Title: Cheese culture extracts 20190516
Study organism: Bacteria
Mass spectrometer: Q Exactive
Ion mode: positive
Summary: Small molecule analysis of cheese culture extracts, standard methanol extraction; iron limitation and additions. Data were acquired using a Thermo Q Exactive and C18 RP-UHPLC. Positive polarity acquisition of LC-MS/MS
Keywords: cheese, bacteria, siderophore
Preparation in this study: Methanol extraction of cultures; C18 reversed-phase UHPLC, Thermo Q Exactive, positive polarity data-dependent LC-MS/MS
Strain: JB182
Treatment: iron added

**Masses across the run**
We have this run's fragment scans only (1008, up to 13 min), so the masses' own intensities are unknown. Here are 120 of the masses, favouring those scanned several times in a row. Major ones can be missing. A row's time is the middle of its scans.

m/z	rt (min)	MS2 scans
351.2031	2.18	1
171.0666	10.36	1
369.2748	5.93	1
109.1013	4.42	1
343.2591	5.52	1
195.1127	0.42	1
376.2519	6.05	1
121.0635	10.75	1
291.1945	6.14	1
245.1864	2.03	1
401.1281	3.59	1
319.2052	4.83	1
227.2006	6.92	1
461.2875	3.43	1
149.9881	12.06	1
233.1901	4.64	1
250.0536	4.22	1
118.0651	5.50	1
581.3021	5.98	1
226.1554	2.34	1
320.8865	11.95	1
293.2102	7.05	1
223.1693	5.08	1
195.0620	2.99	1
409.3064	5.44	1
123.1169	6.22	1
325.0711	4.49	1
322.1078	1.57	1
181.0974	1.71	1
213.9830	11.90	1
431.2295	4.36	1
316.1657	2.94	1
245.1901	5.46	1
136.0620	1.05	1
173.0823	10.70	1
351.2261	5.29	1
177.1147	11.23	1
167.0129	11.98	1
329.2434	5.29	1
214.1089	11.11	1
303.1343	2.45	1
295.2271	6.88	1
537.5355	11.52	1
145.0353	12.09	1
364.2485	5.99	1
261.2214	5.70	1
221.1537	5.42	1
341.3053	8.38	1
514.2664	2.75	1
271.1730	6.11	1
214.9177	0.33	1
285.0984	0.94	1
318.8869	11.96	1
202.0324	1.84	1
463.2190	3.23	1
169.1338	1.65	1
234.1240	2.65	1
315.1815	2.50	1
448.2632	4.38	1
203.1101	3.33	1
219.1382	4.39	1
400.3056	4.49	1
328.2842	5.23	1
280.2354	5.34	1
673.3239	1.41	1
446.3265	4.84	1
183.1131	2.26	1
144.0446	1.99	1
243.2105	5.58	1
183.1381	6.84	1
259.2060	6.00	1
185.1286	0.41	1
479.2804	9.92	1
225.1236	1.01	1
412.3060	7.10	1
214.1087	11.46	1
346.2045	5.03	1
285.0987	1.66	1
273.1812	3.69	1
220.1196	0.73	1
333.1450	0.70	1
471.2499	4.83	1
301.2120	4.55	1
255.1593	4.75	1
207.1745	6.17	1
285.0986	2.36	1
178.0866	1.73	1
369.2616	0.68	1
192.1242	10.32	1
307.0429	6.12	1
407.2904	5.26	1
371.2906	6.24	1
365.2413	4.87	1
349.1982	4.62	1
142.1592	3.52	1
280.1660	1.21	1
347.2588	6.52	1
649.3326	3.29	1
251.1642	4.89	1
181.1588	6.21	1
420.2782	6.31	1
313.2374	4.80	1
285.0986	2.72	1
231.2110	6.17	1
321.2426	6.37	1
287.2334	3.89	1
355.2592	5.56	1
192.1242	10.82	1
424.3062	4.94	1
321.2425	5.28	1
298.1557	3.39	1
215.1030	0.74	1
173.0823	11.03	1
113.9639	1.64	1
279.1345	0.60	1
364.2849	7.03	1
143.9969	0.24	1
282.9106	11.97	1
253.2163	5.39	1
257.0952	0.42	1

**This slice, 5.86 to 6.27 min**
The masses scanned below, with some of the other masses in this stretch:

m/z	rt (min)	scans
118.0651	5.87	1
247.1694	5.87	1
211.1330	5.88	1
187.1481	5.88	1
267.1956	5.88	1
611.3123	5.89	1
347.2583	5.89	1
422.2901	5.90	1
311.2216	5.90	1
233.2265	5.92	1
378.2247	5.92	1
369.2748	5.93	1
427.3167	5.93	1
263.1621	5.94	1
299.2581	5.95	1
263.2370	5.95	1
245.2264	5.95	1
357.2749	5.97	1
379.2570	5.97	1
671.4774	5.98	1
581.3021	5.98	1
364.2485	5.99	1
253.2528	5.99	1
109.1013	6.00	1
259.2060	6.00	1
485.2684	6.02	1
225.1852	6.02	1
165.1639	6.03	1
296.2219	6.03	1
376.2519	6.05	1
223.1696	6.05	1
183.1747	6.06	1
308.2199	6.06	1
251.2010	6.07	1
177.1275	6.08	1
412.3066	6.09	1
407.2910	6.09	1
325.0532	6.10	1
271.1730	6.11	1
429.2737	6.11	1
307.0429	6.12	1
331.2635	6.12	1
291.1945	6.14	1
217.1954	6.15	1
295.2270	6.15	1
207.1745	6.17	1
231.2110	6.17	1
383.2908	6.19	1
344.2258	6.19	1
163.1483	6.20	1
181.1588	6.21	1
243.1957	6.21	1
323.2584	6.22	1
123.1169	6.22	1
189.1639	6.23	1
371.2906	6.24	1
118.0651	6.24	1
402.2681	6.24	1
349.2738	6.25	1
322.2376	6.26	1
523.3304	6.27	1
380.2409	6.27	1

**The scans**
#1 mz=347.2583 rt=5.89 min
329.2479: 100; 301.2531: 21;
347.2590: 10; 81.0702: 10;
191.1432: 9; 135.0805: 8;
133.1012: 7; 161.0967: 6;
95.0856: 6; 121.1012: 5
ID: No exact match. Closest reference: Prostaglandin A1, CCCCCC(O)C=CC1C=CC(=O)C1CCCCCCC(=O)O ([M+H-H2O]+ 319.2268), shifted by +28.0313 (+C2H4). Ion formula C22H35O3+. The formula is firmer than the structure.
Assigned peaks:
m/z 81.0702 C6H9+
m/z 95.0856 C7H11+
m/z 121.1012 C9H13+
m/z 133.1012 C10H13+
m/z 135.0805 C9H11O+
m/z 161.0967 C11H13O+
m/z 191.1432 C13H19O+
m/z 301.2531 C21H33O+ loss of CH2O2
m/z 329.2479 C22H33O2+ loss of H2O
m/z 347.2590 C22H35O3+ precursor

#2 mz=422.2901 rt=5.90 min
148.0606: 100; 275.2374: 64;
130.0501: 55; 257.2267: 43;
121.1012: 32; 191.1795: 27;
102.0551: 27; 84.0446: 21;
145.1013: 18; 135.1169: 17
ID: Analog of FA 16:3 amide of glutamic acid; mass difference +42.0470, +C3H6. Ion C24H40NO5+, neutral C24H39NO5. Likely change: C3H6 more (longer chain).
Assigned peaks:
m/z 84.0446 C4H6NO+
m/z 102.0551 C4H8NO2+
m/z 121.1012 C9H13+
m/z 130.0501 C5H8NO3+
m/z 135.1169 C10H15+
m/z 145.1013 C11H13+
m/z 148.0606 C5H10NO4+
m/z 191.1795 C14H23+
m/z 257.2267 C19H29+
m/z 275.2374 C19H31O+

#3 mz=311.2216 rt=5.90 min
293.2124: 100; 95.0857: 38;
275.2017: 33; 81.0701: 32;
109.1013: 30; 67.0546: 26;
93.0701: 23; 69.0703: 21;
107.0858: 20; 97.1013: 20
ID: The ion is C18H31O4+.
Assigned peaks:
m/z 67.0546 C5H7+
m/z 69.0703 C5H9+
m/z 81.0701 C6H9+
m/z 93.0701 C7H9+
m/z 95.0857 C7H11+
m/z 97.1013 C7H13+
m/z 107.0858 C8H11+
m/z 109.1013 C8H13+
m/z 275.2017 C18H27O2+ loss of 2 H2O
m/z 293.2124 C18H29O3+ loss of H2O

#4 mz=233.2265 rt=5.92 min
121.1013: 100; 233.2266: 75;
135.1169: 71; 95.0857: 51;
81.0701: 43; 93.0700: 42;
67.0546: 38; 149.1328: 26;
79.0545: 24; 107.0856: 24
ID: The ion is C17H29+.
Assigned peaks:
m/z 67.0546 C5H7+
m/z 79.0545 C6H7+
m/z 81.0701 C6H9+
m/z 93.0700 C7H9+
m/z 95.0857 C7H11+
m/z 107.0856 C8H11+
m/z 121.1013 C9H13+
m/z 135.1169 C10H15+ loss of C7H14
m/z 149.1328 C11H17+ loss of C6H12
m/z 233.2266 C17H29+ precursor

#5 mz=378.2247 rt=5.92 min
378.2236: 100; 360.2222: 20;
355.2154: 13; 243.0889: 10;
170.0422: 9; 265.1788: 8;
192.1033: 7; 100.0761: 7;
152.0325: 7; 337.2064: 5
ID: Tentative composition C19H33NNaO5+. Another ion of the same compound would help confirm this.

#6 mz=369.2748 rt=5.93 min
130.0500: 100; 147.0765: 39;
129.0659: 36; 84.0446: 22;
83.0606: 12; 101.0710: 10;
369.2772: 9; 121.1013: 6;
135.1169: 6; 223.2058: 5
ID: Likely formula C20H36N2O4 ([M+H]+, ion C20H37N2O4+). Class: Carboxylic acids and derivatives.
Assigned peaks:
m/z 83.0606 C4H7N2+
m/z 84.0446 C4H6NO+
m/z 101.0710 C4H9N2O+
m/z 121.1013 C9H13+
m/z 129.0659 C5H9N2O2+
m/z 130.0500 C5H8NO3+
m/z 135.1169 C10H15+
m/z 147.0765 C5H11N2O3+
m/z 223.2058 C15H27O+
m/z 369.2772 C20H37N2O4+ precursor

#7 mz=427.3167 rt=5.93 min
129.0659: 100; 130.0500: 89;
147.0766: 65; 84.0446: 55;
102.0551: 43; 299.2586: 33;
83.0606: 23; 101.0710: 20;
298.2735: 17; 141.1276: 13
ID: Likely formula C23H42N2O5 ([M+H]+, ion C23H43N2O5+). Class: Carboxylic acids and derivatives.
Assigned peaks:
m/z 83.0606 C4H7N2+
m/z 84.0446 C4H6NO+
m/z 101.0710 C4H9N2O+
m/z 102.0551 C4H8NO2+
m/z 129.0659 C5H9N2O2+
m/z 130.0500 C5H8NO3+
m/z 141.1276 C9H17O+
m/z 147.0766 C5H11N2O3+
m/z 298.2735 C18H36NO2+
m/z 299.2586 C18H35O3+

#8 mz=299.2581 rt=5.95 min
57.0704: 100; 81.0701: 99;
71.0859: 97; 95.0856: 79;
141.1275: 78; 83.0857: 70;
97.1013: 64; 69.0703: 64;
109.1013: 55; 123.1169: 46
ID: The ion is C18H35O3+. Class: Fatty Acyls.
Assigned peaks:
m/z 57.0704 C4H9+
m/z 69.0703 C5H9+
m/z 71.0859 C5H11+
m/z 81.0701 C6H9+
m/z 83.0857 C6H11+
m/z 95.0856 C7H11+
m/z 97.1013 C7H13+
m/z 109.1013 C8H13+
m/z 123.1169 C9H15+
m/z 141.1275 C9H17O+

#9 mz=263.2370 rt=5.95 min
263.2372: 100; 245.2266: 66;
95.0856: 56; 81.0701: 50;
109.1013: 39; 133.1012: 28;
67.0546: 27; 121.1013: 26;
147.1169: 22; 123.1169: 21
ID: The ion is C18H31O+. Class: Fatty Acyls.
Assigned peaks:
m/z 67.0546 C5H7+
m/z 81.0701 C6H9+
m/z 95.0856 C7H11+
m/z 109.1013 C8H13+
m/z 121.1013 C9H13+
m/z 123.1169 C9H15+
m/z 133.1012 C10H13+
m/z 147.1169 C11H15+
m/z 245.2266 C18H29+ loss of H2O
m/z 263.2372 C18H31O+ precursor

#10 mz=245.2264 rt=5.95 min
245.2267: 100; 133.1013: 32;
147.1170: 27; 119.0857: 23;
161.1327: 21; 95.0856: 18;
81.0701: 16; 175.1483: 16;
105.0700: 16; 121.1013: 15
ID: Level 4: C18H29+.
Assigned peaks:
m/z 81.0701 C6H9+
m/z 95.0856 C7H11+
m/z 105.0700 C8H9+
m/z 119.0857 C9H11+
m/z 121.1013 C9H13+
m/z 133.1013 C10H13+
m/z 147.1170 C11H15+ loss of C7H14
m/z 161.1327 C12H17+ loss of C6H12
m/z 175.1483 C13H19+ loss of C5H10
m/z 245.2267 C18H29+ precursor

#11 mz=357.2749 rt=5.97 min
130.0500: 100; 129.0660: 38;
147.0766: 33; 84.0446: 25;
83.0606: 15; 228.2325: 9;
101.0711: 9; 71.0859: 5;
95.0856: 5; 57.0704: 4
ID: Level 2: Gln-C14:0 | C19H36N2O4 | [M+H]+ | CCCCCCCCCCCCCC(=O)NC(CCC(N)=O)C(=O)O Chain, branch and double-bond positions are not determined.
Assigned peaks:
m/z 83.0606 C4H7N2+
m/z 84.0446 C4H6NO+
m/z 95.0856 C7H11+
m/z 101.0711 C4H9N2O+
m/z 129.0660 C5H9N2O2+
m/z 130.0500 C5H8NO3+
m/z 147.0766 C5H11N2O3+
m/z 228.2325 C14H30NO+

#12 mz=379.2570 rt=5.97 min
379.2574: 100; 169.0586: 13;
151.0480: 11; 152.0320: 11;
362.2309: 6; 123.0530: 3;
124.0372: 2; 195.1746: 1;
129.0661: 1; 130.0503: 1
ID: Comes out with scan 11, and together they fit one molecule, C19H36N2O4, as [M+H]+ there and [M+Na]+ here. Formula C19H36N2O4, ion [M+Na]+. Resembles Gln-C14:0 (O=C(CCCCCCCCCCCCC)NC(CCC(N)=O)C(=O)O) but not peak for peak; possibly an isomer. The spectrum does not place double bonds or branches.
Assigned peaks:
m/z 123.0530 C4H8N2NaO+
m/z 124.0372 C4H7NNaO2+
m/z 151.0480 C5H8N2NaO2+
m/z 152.0320 C5H7NNaO3+
m/z 169.0586 C5H10N2NaO3+
m/z 379.2574 C19H36N2NaO4+ precursor

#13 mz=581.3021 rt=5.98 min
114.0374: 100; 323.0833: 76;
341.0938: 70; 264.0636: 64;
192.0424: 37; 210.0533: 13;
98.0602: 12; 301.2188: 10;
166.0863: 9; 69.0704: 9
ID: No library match. No confident formula. Low-mass fragments fit 98.0602 C5H8NO+, 69.0704 C5H9+.

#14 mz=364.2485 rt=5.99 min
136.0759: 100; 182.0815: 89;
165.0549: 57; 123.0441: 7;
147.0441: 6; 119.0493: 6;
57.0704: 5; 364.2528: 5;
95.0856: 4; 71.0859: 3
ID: [M+H]+, C21H33NO4, CCCCCCCCCCCC(=O)NC(Cc1ccc(O)cc1)C(=O)O, N-Dodecanoyl-L-Tyrosine [level 2] Chain, branch and double-bond positions are not determined. Class: Organic acids and derivatives / Carboxylic acids and derivatives.
Assigned peaks:
m/z 57.0704 C4H9+
m/z 71.0859 C5H11+
m/z 95.0856 C7H11+
m/z 119.0493 C8H7O+
m/z 123.0441 C7H7O2+
m/z 136.0759 C8H10NO+
m/z 147.0441 C9H7O2+
m/z 165.0549 C9H9O3+
m/z 182.0815 C9H12NO3+
m/z 364.2528 C21H34NO4+ precursor

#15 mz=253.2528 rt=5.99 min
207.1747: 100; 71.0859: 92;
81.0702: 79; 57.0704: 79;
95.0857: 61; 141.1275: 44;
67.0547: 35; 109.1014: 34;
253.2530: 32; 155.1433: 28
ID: The ion is C17H33O+. Class: Fatty Acyls.
Assigned peaks:
m/z 57.0704 C4H9+
m/z 67.0547 C5H7+
m/z 71.0859 C5H11+
m/z 81.0702 C6H9+
m/z 95.0857 C7H11+
m/z 109.1014 C8H13+
m/z 141.1275 C9H17O+
m/z 155.1433 C10H19O+ loss of C7H14
m/z 253.2530 C17H33O+ precursor

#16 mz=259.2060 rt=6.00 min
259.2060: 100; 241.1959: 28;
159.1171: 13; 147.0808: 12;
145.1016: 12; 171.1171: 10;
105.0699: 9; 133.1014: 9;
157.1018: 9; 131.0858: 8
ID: The ion is C18H27O+.
Assigned peaks:
m/z 105.0699 C8H9+
m/z 131.0858 C10H11+
m/z 133.1014 C10H13+
m/z 145.1016 C11H13+
m/z 147.0808 C10H11O+
m/z 157.1018 C12H13+
m/z 159.1171 C12H15+
m/z 171.1171 C13H15+ loss of C5H12O
m/z 241.1959 C18H25+ loss of H2O
m/z 259.2060 C18H27O+ precursor

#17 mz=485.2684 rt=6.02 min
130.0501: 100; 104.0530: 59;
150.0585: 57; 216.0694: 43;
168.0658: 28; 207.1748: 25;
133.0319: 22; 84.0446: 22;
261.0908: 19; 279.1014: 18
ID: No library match. Ranked ion formulas (unconfirmed): C24H41N2O6S+, score 0.36. Low-mass fragments fit 168.0658 C8H10NO3+, 130.0501 C5H8NO3+, 84.0446 C4H6NO+. Commonly read as 84.0446 (glutamate or glutamine fragment), though other structures fit.

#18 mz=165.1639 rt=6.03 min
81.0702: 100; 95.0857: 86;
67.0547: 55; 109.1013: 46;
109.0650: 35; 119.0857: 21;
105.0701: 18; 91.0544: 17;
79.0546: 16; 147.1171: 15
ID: The ion is C12H21+.
Assigned peaks:
m/z 67.0547 C5H7+ loss of C7H14
m/z 79.0546 C6H7+ loss of C6H14
m/z 81.0702 C6H9+ loss of C6H12
m/z 95.0857 C7H11+ loss of C5H10
m/z 109.1013 C8H13+ loss of C4H8

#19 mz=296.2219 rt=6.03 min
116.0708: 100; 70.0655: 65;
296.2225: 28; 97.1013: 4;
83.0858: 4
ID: The ion is C17H30NO3+. Class: Carboxylic acids and derivatives.
Assigned peaks:
m/z 70.0655 C4H8N+
m/z 97.1013 C7H13+
m/z 116.0708 C5H10NO2+
m/z 296.2225 C17H30NO3+ precursor

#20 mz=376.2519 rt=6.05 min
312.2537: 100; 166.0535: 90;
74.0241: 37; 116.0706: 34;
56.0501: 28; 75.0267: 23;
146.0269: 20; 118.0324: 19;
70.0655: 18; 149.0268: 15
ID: Likely formula C19H37NO4S ([M+H]+, ion C19H38NO4S+). Class: Carboxylic acids and derivatives.
Assigned peaks:
m/z 56.0501 C3H6N+
m/z 70.0655 C4H8N+
m/z 74.0241 C2H4NO2+
m/z 75.0267 C3H7S+
m/z 116.0706 C5H10NO2+
m/z 118.0324 C4H8NOS+
m/z 146.0269 C5H8NO2S+
m/z 149.0268 C5H9O3S+
m/z 166.0535 C5H12NO3S+
m/z 312.2537 C18H34NO3+ loss of CH4OS
Chance of each structure for C19H37NO4S [M+H]+:
4-methylsulfinyl-2-(tetradecanoylamino)butanoic acid, CCCCCCCCCCCCCC(=O)NC(CCS(C)=O)C(=O)O (in silico) 12%
not listed 88%

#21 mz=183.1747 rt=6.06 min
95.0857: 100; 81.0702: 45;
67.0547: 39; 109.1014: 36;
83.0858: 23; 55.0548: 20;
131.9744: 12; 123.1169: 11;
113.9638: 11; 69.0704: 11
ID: Likely formula C12H22O ([M+H]+, ion C12H23O+).
Assigned peaks:
m/z 55.0548 C4H7+
m/z 67.0547 C5H7+
m/z 69.0704 C5H9+
m/z 81.0702 C6H9+
m/z 83.0858 C6H11+
m/z 95.0857 C7H11+ loss of C5H12O
m/z 109.1014 C8H13+ loss of C4H10O
m/z 123.1169 C9H15+ loss of C3H8O

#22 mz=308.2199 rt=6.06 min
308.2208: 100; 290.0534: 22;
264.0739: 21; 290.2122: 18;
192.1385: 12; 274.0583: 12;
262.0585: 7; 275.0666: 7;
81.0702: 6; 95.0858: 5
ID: The ion is C16H31NNaO3+. Another ion of the same compound would help confirm this.

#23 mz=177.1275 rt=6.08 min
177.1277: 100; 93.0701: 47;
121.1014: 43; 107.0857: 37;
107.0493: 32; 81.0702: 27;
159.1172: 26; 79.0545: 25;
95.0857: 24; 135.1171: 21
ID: The ion is C12H17O+.
Assigned peaks:
m/z 79.0545 C6H7+ loss of C6H10O
m/z 81.0702 C6H9+ loss of C6H8O
m/z 93.0701 C7H9+ loss of C5H8O
m/z 95.0857 C7H11+ loss of C5H6O
m/z 107.0493 C7H7O+ loss of C5H10
m/z 107.0857 C8H11+ loss of C4H6O
m/z 121.1014 C9H13+ loss of C3H4O
m/z 135.1171 C10H15+ loss of C2H2O
m/z 159.1172 C12H15+ loss of H2O
m/z 177.1277 C12H17O+ precursor

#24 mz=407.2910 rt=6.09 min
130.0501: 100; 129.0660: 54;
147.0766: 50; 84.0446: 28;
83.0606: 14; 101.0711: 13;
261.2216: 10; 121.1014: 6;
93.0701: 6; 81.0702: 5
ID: FA 18:3 amide of glutamine, C23H38N2O4, [M+H]+ (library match). Class: N-acyl amide.
Assigned peaks:
m/z 81.0702 C6H9+
m/z 83.0606 C4H7N2+
m/z 84.0446 C4H6NO+
m/z 93.0701 C7H9+
m/z 101.0711 C4H9N2O+
m/z 121.1014 C9H13+
m/z 129.0660 C5H9N2O2+
m/z 130.0501 C5H8NO3+
m/z 147.0766 C5H11N2O3+
m/z 261.2216 C18H29O+

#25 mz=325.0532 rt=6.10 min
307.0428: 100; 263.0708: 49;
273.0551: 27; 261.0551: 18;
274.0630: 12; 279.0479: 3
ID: Tentative composition C18H13O4S+.
Assigned peaks:
m/z 261.0551 C17H9O3+ loss of CH4OS
m/z 263.0708 C17H11O3+ loss of CH2OS
m/z 274.0630 C18H10O3+•
m/z 307.0428 C18H11O3S+ loss of H2O

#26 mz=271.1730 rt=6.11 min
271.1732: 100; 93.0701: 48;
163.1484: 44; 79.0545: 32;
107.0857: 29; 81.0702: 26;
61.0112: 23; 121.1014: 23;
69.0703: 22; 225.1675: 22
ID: Level 4: C15H27O2S+.
Assigned peaks:
m/z 61.0112 C2H5S+
m/z 69.0703 C5H9+
m/z 79.0545 C6H7+
m/z 81.0702 C6H9+
m/z 93.0701 C7H9+
m/z 107.0857 C8H11+
m/z 121.1014 C9H13+
m/z 163.1484 C12H19+
m/z 225.1675 C14H25S+ loss of CH2O2
m/z 271.1732 C15H27O2S+ precursor

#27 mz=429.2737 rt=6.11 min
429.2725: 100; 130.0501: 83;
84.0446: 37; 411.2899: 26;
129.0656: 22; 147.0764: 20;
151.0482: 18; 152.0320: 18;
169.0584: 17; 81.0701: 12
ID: Appears at about the same time as scan 24, and the two masses fit one molecule, C23H38N2O4, as [M+H]+ there and [M+Na]+ here. Likely the lipid FA 18:3 amide of glutamine (C23H38N2O4, [M+Na]+). Another ion of the same compound would help confirm this.
Assigned peaks:
m/z 81.0701 C6H9+
m/z 84.0446 C4H6NO+
m/z 129.0656 C5H9N2O2+
m/z 130.0501 C5H8NO3+
m/z 147.0764 C5H11N2O3+
m/z 151.0482 C5H8N2NaO2+
m/z 152.0320 C5H7NNaO3+
m/z 169.0584 C5H10N2NaO3+
m/z 429.2725 C23H38N2NaO4+ precursor

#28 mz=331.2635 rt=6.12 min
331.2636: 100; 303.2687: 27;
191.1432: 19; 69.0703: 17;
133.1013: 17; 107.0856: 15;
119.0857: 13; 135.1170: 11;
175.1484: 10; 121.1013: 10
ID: The ion is C22H35O2+.
Assigned peaks:
m/z 69.0703 C5H9+
m/z 107.0856 C8H11+
m/z 119.0857 C9H11+
m/z 121.1013 C9H13+
m/z 133.1013 C10H13+
m/z 135.1170 C10H15+
m/z 175.1484 C13H19+
m/z 191.1432 C13H19O+
m/z 303.2687 C21H35O+ loss of CO
m/z 331.2636 C22H35O2+ precursor

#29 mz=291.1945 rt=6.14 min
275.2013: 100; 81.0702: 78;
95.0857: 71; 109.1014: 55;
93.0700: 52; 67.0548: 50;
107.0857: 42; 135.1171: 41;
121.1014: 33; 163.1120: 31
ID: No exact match. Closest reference: FA 18:2;O3 ([M+H-2H2O]+ 293.2111), shifted by -2.0157 (-H2). Ion formula C18H27O3+. The formula is firmer than the structure.
Assigned peaks:
m/z 67.0548 C5H7+
m/z 81.0702 C6H9+
m/z 93.0700 C7H9+
m/z 95.0857 C7H11+
m/z 107.0857 C8H11+
m/z 109.1014 C8H13+
m/z 121.1014 C9H13+
m/z 135.1171 C10H15+
m/z 163.1120 C11H15O+

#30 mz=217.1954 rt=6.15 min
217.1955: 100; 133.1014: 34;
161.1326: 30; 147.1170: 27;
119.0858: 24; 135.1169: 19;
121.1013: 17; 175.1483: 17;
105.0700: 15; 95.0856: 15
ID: The ion is C16H25+.
Assigned peaks:
m/z 95.0856 C7H11+
m/z 105.0700 C8H9+
m/z 119.0858 C9H11+ loss of C7H14
m/z 121.1013 C9H13+ loss of C7H12
m/z 133.1014 C10H13+ loss of C6H12
m/z 135.1169 C10H15+ loss of C6H10
m/z 147.1170 C11H15+ loss of C5H10
m/z 161.1326 C12H17+ loss of C4H8
m/z 175.1483 C13H19+ loss of C3H6
m/z 217.1955 C16H25+ precursor

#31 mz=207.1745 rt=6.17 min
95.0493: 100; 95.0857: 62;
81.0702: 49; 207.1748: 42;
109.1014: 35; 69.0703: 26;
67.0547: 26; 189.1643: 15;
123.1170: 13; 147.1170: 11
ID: The ion is C14H23O+.
Assigned peaks:
m/z 67.0547 C5H7+
m/z 69.0703 C5H9+
m/z 81.0702 C6H9+
m/z 95.0493 C6H7O+
m/z 95.0857 C7H11+
m/z 109.1014 C8H13+ loss of C6H10O
m/z 123.1170 C9H15+ loss of C5H8O
m/z 147.1170 C11H15+ loss of C3H8O
m/z 189.1643 C14H21+ loss of H2O
m/z 207.1748 C14H23O+ precursor

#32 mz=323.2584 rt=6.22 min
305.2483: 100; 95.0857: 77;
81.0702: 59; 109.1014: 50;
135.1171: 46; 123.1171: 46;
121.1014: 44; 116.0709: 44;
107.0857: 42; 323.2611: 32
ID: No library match. No confident formula. Mass differences fit H2O to 305.2483. Low-mass fragments fit 135.1171 C10H15+, 123.1171 C9H15+, 121.1014 C9H13+, 116.0709 C5H10NO2+, 109.1014 C8H13+, 107.0857 C8H11+, 95.0857 C7H11+, 81.0702 C6H9+.

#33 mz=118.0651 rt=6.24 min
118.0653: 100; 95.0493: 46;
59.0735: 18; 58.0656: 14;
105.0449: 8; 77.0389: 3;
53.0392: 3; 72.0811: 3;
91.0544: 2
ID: The ion is C8H8N+.

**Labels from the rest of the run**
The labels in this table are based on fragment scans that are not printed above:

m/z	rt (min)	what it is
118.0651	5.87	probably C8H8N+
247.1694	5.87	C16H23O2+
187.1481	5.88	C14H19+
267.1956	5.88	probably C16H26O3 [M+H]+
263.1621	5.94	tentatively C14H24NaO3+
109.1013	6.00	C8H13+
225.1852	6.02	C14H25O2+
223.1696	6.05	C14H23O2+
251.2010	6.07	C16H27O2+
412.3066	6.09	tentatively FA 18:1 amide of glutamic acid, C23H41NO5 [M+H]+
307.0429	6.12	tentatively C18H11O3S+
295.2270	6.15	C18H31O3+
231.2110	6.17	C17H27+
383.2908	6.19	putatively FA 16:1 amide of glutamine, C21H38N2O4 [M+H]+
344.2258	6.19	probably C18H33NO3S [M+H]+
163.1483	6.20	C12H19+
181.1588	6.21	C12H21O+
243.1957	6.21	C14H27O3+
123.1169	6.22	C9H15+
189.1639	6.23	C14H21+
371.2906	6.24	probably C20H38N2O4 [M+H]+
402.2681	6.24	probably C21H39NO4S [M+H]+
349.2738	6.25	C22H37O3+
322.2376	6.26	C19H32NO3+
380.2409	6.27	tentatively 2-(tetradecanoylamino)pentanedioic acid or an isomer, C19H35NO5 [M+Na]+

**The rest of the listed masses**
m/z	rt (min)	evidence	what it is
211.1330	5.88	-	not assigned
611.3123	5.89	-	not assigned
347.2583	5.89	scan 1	C22H35O3+
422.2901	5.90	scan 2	C24H40NO5+
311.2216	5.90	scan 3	C18H31O4+
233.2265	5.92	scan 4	C17H29+
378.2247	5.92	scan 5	tentatively C19H33NNaO5+
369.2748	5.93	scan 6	probably C20H36N2O4 [M+H]+
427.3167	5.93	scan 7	probably C23H42N2O5 [M+H]+
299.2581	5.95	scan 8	C18H35O3+
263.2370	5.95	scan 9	C18H31O+
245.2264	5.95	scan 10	C18H29+
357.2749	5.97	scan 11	putatively Gln-C14:0 or an isomer, C19H36N2O4 [M+H]+
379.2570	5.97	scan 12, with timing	probably [M+Na]+ of the molecule that gives 357.2749 (putatively Gln-C14:0 or an isomer)
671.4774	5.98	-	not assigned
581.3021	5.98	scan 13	not assigned
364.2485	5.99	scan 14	putatively N-Dodecanoyl-L-Tyrosine or an isomer, C21H33NO4 [M+H]+
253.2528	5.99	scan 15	C17H33O+
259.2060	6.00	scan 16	C18H27O+
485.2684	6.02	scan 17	not assigned
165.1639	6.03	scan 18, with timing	probably [M+H-H2O]+ of the molecule that gives 183.1747 (C12H22O)
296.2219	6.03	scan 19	C17H30NO3+
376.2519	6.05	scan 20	probably C19H37NO4S [M+H]+
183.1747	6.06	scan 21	probably C12H22O [M+H]+
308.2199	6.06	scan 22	probably C16H31NNaO3+
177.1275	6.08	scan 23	C12H17O+
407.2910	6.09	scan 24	putatively FA 18:3 amide of glutamine, C23H38N2O4 [M+H]+
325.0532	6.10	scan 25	tentatively C18H13O4S+
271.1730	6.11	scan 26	C15H27O2S+
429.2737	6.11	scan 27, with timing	probably [M+Na]+ of the molecule that gives 407.2910 (putatively FA 18:3 amide of glutamine)
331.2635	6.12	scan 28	C22H35O2+
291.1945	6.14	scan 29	C18H27O3+
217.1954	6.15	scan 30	C16H25+
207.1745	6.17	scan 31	C14H23O+
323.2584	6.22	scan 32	not assigned
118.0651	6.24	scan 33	probably C8H8N+
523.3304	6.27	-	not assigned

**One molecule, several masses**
- At 5.97 min, 2 masses probably come from one molecule, putatively Gln-C14:0 or an isomer (C19H36N2O4): 357.2749 [M+H]+ and 379.2570 [M+Na]+.
- At 6.06 min, 2 masses probably come from one molecule, C12H22O: 183.1747 [M+H]+ and 165.1639 [M+H-H2O]+.
- At 6.09 min, 2 masses probably come from one molecule, putatively FA 18:3 amide of glutamine (C23H38N2O4): 407.2910 [M+H]+ and 429.2737 [M+Na]+.